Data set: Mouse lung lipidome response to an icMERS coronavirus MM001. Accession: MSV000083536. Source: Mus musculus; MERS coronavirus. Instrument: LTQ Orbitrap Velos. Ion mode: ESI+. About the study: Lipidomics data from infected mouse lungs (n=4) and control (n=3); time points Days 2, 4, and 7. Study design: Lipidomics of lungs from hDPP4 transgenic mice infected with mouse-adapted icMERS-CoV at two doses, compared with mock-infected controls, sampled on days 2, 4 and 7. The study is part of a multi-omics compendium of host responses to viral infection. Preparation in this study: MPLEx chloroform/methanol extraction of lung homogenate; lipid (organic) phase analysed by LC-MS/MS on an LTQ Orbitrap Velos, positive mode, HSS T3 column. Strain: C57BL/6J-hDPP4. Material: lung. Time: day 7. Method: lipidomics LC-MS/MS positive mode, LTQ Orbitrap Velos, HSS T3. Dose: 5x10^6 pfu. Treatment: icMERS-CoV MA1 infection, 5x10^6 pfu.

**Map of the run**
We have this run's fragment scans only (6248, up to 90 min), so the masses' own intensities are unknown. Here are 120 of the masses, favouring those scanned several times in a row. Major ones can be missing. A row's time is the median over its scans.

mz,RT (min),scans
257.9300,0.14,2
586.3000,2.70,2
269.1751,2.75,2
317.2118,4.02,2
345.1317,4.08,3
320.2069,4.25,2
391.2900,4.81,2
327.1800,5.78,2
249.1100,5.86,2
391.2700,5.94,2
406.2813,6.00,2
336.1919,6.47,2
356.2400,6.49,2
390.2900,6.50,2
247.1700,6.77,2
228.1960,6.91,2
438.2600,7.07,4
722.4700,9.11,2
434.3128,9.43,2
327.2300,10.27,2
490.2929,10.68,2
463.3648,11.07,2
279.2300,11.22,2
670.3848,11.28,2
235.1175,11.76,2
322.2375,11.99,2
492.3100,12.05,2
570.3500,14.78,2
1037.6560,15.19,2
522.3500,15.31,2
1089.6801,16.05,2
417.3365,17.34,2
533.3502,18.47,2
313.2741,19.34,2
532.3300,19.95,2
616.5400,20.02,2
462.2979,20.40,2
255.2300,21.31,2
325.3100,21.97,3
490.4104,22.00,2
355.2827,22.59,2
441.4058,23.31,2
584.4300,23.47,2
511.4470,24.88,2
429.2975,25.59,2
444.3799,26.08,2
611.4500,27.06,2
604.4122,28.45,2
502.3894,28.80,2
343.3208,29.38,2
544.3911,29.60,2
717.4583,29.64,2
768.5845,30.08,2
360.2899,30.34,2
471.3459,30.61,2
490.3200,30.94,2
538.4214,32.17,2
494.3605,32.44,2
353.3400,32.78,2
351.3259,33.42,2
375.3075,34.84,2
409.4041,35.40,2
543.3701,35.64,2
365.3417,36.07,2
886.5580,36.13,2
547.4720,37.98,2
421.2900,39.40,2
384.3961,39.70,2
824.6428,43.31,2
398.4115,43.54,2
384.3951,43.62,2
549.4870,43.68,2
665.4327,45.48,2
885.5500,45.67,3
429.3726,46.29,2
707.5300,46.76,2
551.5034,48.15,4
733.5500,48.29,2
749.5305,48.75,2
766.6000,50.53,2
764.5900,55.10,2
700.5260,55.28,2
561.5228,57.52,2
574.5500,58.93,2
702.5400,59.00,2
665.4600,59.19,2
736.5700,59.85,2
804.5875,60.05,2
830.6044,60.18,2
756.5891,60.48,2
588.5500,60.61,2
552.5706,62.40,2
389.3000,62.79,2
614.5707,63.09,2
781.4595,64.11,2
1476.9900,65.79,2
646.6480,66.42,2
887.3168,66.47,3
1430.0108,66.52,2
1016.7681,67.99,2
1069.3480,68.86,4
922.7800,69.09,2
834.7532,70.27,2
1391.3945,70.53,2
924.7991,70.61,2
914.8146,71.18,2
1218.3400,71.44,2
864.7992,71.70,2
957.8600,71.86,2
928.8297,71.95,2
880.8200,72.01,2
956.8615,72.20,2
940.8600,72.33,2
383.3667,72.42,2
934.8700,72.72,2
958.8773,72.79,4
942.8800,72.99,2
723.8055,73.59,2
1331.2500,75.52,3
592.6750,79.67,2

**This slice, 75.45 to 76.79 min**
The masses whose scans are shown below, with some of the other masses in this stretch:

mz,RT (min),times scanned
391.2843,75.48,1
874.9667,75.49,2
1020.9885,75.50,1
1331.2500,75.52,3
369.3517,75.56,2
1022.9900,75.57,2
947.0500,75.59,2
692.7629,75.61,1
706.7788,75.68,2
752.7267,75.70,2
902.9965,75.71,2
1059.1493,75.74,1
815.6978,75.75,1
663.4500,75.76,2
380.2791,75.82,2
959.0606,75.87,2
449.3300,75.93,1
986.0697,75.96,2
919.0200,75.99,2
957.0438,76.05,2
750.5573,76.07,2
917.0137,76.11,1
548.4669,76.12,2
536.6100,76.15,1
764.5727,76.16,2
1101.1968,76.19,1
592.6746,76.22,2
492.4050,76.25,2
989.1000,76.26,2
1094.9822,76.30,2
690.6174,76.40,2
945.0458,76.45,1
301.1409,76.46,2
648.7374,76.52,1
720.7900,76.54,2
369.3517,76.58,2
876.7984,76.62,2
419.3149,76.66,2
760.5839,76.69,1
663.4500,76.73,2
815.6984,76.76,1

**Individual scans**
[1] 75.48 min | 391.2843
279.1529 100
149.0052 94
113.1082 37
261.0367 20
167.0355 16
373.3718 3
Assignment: C24H39O4+; most likely C24H38O4 as [M+H]+. No structure assigned. Some main peaks are unassigned, so the spectrum may be mixed.

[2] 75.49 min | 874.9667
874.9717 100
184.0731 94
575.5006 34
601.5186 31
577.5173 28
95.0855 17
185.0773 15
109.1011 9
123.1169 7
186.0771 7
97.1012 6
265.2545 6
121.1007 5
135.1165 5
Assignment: By mass alone: 135.1165 C10H15+, 123.1169 C9H15+, 109.1011 C8H13+, 97.1012 C7H13+, 95.0855 C7H11+.

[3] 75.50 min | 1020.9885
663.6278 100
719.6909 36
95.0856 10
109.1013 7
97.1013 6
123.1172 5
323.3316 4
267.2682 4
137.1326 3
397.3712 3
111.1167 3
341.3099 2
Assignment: Lipid: TG 62:0 (C65H126O6, [M+NH4]+).
Assigned peaks: 719.6909 C47H91O4+ | 663.6278 C43H83O4+ | 123.1172 C9H15+ | 109.1013 C8H13+ | 97.1013 C7H13+ | 95.0856 C7H11+

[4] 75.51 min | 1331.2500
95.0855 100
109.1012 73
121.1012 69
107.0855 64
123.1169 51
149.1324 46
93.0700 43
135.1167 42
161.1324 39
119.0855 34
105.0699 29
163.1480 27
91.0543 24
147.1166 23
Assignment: By mass alone: 163.1480 C12H19+, 161.1324 C12H17+, 149.1324 C11H17+, 147.1166 C11H15+, 135.1167 C10H15+, 123.1169 C9H15+, 121.1012 C9H13+, 119.0855 C9H11+, 109.1012 C8H13+, 107.0855 C8H11+, 105.0699 C8H9+, 95.0855 C7H11+, 93.0700 C7H9+, 91.0543 C7H7+.

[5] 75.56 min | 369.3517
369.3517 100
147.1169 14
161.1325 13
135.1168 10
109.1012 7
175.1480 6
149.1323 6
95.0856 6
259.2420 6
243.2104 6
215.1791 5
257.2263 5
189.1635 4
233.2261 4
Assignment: Ion formula C27H45+; adduct and structure open. (p = 1.00). Class: Steroids and steroid derivatives.
Assigned peaks: 369.3517 C27H45+ precursor | 259.2420 C19H31+ | 257.2263 C19H29+ | 243.2104 C18H27+ | 233.2261 C17H29+ | 215.1791 C16H23+ | 189.1635 C14H21+ | 175.1480 C13H19+ | 161.1325 C12H17+ | 149.1323 C11H17+ | 147.1169 C11H15+ | 135.1168 C10H15+ | 109.1012 C8H13+ | 95.0856 C7H11+

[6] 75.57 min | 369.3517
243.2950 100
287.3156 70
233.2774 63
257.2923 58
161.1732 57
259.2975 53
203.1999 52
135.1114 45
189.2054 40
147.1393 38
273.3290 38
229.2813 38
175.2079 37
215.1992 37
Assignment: Ion formula C27H45+; adduct and structure open. This scan alone may not settle the call. Some main peaks are unassigned, so the spectrum may be mixed.

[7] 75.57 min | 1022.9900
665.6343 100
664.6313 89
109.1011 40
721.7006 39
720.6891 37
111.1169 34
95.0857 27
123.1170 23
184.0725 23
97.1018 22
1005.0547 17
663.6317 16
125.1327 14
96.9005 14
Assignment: Tentative composition C65H130NO6+. The selected precursor is its M+2 isotope peak. (p = 0.70)

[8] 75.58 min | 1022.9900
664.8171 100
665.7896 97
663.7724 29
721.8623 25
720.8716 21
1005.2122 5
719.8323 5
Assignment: Tentative composition C65H130NO6+. The selected precursor is its M+2 isotope peak.

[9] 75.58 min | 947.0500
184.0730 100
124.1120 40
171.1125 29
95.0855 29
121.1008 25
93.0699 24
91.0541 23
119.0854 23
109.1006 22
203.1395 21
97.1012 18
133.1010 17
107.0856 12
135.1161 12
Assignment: By mass alone: 133.1010 C10H13+, 124.1120 C8H14N+, 121.1008 C9H13+, 119.0854 C9H11+, 107.0856 C8H11+, 97.1012 C7H13+, 95.0855 C7H11+, 93.0699 C7H9+, 91.0541 C7H7+.

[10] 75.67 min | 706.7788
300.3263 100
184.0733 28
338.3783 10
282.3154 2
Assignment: Formula candidates: C48H100NO+ 0.28.

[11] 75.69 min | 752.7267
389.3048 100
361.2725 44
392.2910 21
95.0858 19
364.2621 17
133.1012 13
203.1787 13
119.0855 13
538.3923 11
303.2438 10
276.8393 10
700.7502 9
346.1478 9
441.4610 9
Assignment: Tentative composition C51H94NO2+.

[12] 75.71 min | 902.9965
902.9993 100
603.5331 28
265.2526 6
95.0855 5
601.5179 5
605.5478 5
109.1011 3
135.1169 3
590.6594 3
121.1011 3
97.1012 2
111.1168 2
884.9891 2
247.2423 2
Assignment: By mass alone: 135.1169 C10H15+, 121.1011 C9H13+, 111.1168 C8H15+, 109.1011 C8H13+, 97.1012 C7H13+, 95.0855 C7H11+.

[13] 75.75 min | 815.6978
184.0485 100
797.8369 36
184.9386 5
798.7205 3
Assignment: Tentative composition C47H96N2O6P+.

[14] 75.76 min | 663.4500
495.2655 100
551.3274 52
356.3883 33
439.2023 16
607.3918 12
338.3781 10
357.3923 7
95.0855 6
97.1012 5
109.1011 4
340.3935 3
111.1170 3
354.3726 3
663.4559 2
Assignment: [M+H]+ of C42H63O4P; a weak lead is Tris(2,4-di-tert-butylphenyl)phosphate, CC(C)(C)c1ccc(OP(=O)(Oc2ccc(C(C)(C)C)cc2C(C)(C)C)Oc2ccc(C(C)(C)C)cc2C(C)(C)C)c(C(C)(C)C)c1 or something close to it. (p = 0.65).
Candidates for C42H63O4P [M+H]+, with the chance of each: Tris(2,4-di-tert-butylphenyl)phosphate, CC(C)(C)c1ccc(OP(=O)(Oc2ccc(C(C)(C)C)cc2C(C)(C)C)Oc2ccc(C(C)(C)C)cc2C(C)(C)C)c(C(C)(C)C)c1, p=0.48 | not listed, p=0.52
Assigned peaks: 663.4559 C42H64O4P+ precursor | 607.3918 C38H56O4P+ | 551.3274 C34H48O4P+ | 495.2655 C30H40O4P+ | 439.2023 C26H32O4P+ | 109.1011 C8H13+ | 97.1012 C7H13+ | 95.0855 C7H11+

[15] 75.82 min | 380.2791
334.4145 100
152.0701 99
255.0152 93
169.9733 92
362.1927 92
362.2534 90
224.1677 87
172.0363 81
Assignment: C22H38NO4+; most likely C22H37NO4 as [M+H]+. No structure assigned.

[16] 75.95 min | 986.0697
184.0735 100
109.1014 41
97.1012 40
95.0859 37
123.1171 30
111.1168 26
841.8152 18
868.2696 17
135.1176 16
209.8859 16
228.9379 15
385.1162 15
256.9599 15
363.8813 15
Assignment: By mass alone: 135.1176 C10H15+, 123.1171 C9H15+, 111.1168 C8H15+, 109.1014 C8H13+, 97.1012 C7H13+, 95.0859 C7H11+.

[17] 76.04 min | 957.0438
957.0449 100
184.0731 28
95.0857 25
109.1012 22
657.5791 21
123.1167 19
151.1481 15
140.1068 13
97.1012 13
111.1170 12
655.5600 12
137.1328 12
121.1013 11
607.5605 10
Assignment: By mass alone: 151.1481 C11H19+, 137.1328 C10H17+, 123.1167 C9H15+, 121.1013 C9H13+, 111.1170 C8H15+, 109.1012 C8H13+, 97.1012 C7H13+, 95.0857 C7H11+.

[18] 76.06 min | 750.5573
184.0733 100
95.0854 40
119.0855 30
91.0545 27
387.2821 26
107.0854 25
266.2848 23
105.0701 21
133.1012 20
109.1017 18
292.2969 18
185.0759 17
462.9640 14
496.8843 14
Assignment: By mass alone: 133.1012 C10H13+, 119.0855 C9H11+, 109.1017 C8H13+, 107.0854 C8H11+, 105.0701 C8H9+, 95.0854 C7H11+, 91.0545 C7H7+.

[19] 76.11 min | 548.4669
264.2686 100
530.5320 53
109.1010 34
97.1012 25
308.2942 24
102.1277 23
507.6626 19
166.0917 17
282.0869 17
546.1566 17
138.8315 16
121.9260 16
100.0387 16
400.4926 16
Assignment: By mass alone: 109.1010 C8H13+, 102.1277 C6H16N+, 97.1012 C7H13+.

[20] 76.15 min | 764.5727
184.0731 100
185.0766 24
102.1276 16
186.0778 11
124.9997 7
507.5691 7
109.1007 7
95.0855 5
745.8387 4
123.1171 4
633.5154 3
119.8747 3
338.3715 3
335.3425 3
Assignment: By mass alone: 109.1007 C8H13+, 102.1276 C6H16N+, 95.0855 C7H11+.

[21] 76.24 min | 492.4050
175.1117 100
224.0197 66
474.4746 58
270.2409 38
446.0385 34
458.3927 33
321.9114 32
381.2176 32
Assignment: Tentative composition C30H54NO4+.

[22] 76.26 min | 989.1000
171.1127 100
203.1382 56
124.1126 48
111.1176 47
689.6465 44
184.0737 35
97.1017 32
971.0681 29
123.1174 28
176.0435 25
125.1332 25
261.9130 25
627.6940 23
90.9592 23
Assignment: By mass alone: 125.1332 C9H17+, 124.1126 C8H14N+, 123.1174 C9H15+, 111.1176 C8H15+, 97.1017 C7H13+.

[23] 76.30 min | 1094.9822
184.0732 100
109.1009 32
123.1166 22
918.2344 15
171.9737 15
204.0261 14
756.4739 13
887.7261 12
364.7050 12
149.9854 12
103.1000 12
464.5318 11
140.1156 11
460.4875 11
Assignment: By mass alone: 123.1166 C9H15+, 109.1009 C8H13+.

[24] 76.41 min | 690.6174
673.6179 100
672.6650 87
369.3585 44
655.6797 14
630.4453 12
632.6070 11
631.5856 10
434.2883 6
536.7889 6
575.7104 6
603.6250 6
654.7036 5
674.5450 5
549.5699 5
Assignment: Tentative composition C47H80NO2+. (p = 0.74).
Assigned peaks: 673.6179 C47H79NO+• | 631.5856 C45H75O+

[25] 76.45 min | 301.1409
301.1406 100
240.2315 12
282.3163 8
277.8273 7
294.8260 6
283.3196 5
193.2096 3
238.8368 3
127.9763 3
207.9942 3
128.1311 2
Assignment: Tentative composition C16H22NaO4+.

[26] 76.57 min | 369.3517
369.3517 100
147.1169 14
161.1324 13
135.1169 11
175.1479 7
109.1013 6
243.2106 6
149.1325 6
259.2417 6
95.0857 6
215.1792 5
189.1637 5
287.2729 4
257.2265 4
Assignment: Ion formula C27H45+; adduct and structure open. (p = 1.00).
Assigned peaks: 369.3517 C27H45+ precursor | 287.2729 C21H35+ | 259.2417 C19H31+ | 257.2265 C19H29+ | 243.2106 C18H27+ | 215.1792 C16H23+ | 189.1637 C14H21+ | 175.1479 C13H19+ | 161.1324 C12H17+ | 149.1325 C11H17+ | 147.1169 C11H15+ | 135.1169 C10H15+ | 109.1013 C8H13+ | 95.0857 C7H11+

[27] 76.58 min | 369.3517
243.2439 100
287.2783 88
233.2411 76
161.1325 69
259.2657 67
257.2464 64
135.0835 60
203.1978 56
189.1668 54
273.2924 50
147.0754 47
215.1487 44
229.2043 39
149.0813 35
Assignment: Ion formula C27H45+; adduct and structure open. This scan alone may not settle the call. Some main peaks are unassigned, so the spectrum may be mixed.

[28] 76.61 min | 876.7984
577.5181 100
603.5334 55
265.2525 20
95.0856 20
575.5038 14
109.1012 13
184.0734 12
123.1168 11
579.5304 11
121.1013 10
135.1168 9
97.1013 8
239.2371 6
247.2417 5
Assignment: [M+NH4]+ of TG 52:2, C55H102O6 (rule-based lipid annotation).
Assigned peaks: 603.5334 C39H71O4+ | 577.5181 C37H69O4+ | 575.5038 C37H67O4+ | 265.2525 C18H33O+ | 247.2417 C18H31+ | 239.2371 C16H31O+ | 135.1168 C10H15+ | 123.1168 C9H15+ | 121.1013 C9H13+ | 109.1012 C8H13+ | 97.1013 C7H13+ | 95.0856 C7H11+

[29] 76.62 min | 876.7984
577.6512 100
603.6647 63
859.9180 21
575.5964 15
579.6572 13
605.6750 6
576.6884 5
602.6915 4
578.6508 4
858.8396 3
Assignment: Ion formula C55H106NO6+; adduct and structure open. This scan alone may not settle the call. (p = 0.98)

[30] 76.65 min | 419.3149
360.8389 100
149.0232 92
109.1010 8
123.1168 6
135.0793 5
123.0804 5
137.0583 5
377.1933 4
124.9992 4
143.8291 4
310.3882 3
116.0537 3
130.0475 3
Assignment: C26H43O4+; most likely C26H42O4 as [M+H]+. No structure assigned.

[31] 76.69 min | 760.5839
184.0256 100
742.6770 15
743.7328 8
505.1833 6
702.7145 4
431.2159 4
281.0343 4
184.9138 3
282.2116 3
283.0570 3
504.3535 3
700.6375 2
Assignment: Ion formula C42H83NO8P+; adduct and structure open.

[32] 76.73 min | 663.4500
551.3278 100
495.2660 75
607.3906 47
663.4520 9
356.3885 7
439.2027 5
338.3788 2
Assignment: [M+H]+ of C42H63O4P, probably Tris(2,4-di-tert-butylphenyl)phosphate, CC(C)(C)c1ccc(OP(=O)(Oc2ccc(C(C)(C)C)cc2C(C)(C)C)Oc2ccc(C(C)(C)C)cc2C(C)(C)C)c(C(C)(C)C)c1. (p = 0.79).
Candidates for C42H63O4P [M+H]+, with the chance of each: Tris(2,4-di-tert-butylphenyl)phosphate, CC(C)(C)c1ccc(OP(=O)(Oc2ccc(C(C)(C)C)cc2C(C)(C)C)Oc2ccc(C(C)(C)C)cc2C(C)(C)C)c(C(C)(C)C)c1, p=0.79 | tris(3,5-ditert-butylphenyl) phosphate, CC(C)(C)c1cc(OP(=O)(Oc2cc(C(C)(C)C)cc(C(C)(C)C)c2)Oc2cc(C(C)(C)C)cc(C(C)(C)C)c2)cc(C(C)(C)C)c1, p=0.04 | not listed, p=0.17
Assigned peaks: 663.4520 C42H64O4P+ precursor | 607.3906 C38H56O4P+ | 551.3278 C34H48O4P+ | 495.2660 C30H40O4P+ | 439.2027 C26H32O4P+

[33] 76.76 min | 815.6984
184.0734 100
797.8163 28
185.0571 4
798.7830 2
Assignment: Fragments are those of a sphingomyelin. Mass fits SM 42:1;O2, C47H95N2O6P, as [M+H]+.
Assigned peaks: 184.0734 C5H15NO4P+

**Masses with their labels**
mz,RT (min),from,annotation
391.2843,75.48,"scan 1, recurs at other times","probably C24H38O4 [M+H]+ (the spectrum may be mixed) (perhaps background, or a peak's tail)"
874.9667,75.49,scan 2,unknown
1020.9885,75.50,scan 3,"TG 62:0, C65H126O6 [M+NH4]+"
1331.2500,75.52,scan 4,unknown
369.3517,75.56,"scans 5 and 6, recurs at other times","C27H45+ (perhaps background, or a peak's tail)"
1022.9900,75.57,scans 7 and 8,perhaps an isotope peak of C65H130NO6+
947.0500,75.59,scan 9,unknown
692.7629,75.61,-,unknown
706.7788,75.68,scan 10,unknown
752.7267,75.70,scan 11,tentatively C51H94NO2+
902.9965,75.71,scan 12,unknown
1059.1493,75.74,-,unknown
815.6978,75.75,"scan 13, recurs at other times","tentatively C47H96N2O6P+ (perhaps background, or a peak's tail)"
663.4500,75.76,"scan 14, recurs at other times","tentatively Tris(2,4-di-tert-butylphenyl)phosphate or an isomer, C42H63O4P [M+H]+, usually a lab contaminant (perhaps background, or a peak's tail)"
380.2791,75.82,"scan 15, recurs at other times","probably C22H37NO4 [M+H]+ (perhaps background, or a peak's tail)"
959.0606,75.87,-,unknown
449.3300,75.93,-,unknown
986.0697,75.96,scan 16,unknown
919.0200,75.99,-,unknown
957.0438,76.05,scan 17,unknown
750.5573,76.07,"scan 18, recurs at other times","unknown (perhaps background, or a peak's tail)"
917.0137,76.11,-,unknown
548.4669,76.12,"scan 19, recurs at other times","unknown (perhaps background, or a peak's tail)"
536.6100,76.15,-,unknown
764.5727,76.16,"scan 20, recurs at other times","unknown (perhaps background, or a peak's tail)"
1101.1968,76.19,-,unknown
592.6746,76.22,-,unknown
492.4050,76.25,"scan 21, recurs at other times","tentatively C30H54NO4+ (perhaps background, or a peak's tail)"
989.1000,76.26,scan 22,unknown
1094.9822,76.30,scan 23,unknown
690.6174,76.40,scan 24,tentatively C47H80NO2+
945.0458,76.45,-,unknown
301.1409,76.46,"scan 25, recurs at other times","tentatively C16H22NaO4+ (perhaps background, or a peak's tail)"
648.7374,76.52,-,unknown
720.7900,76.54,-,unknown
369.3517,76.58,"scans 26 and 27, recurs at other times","C27H45+ (perhaps background, or a peak's tail)"
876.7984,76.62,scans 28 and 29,"TG 52:2, C55H102O6 [M+NH4]+"
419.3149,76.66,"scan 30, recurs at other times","probably C26H42O4 [M+H]+ (perhaps background, or a peak's tail)"
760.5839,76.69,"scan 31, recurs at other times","probably C42H83NO8P+ (perhaps background, or a peak's tail)"
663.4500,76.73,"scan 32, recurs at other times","likely Tris(2,4-di-tert-butylphenyl)phosphate, C42H63O4P [M+H]+, usually a lab contaminant (perhaps background, or a peak's tail)"
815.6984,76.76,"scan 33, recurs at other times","SM 42:1;O2, C47H95N2O6P [M+H]+ (perhaps background, or a peak's tail)"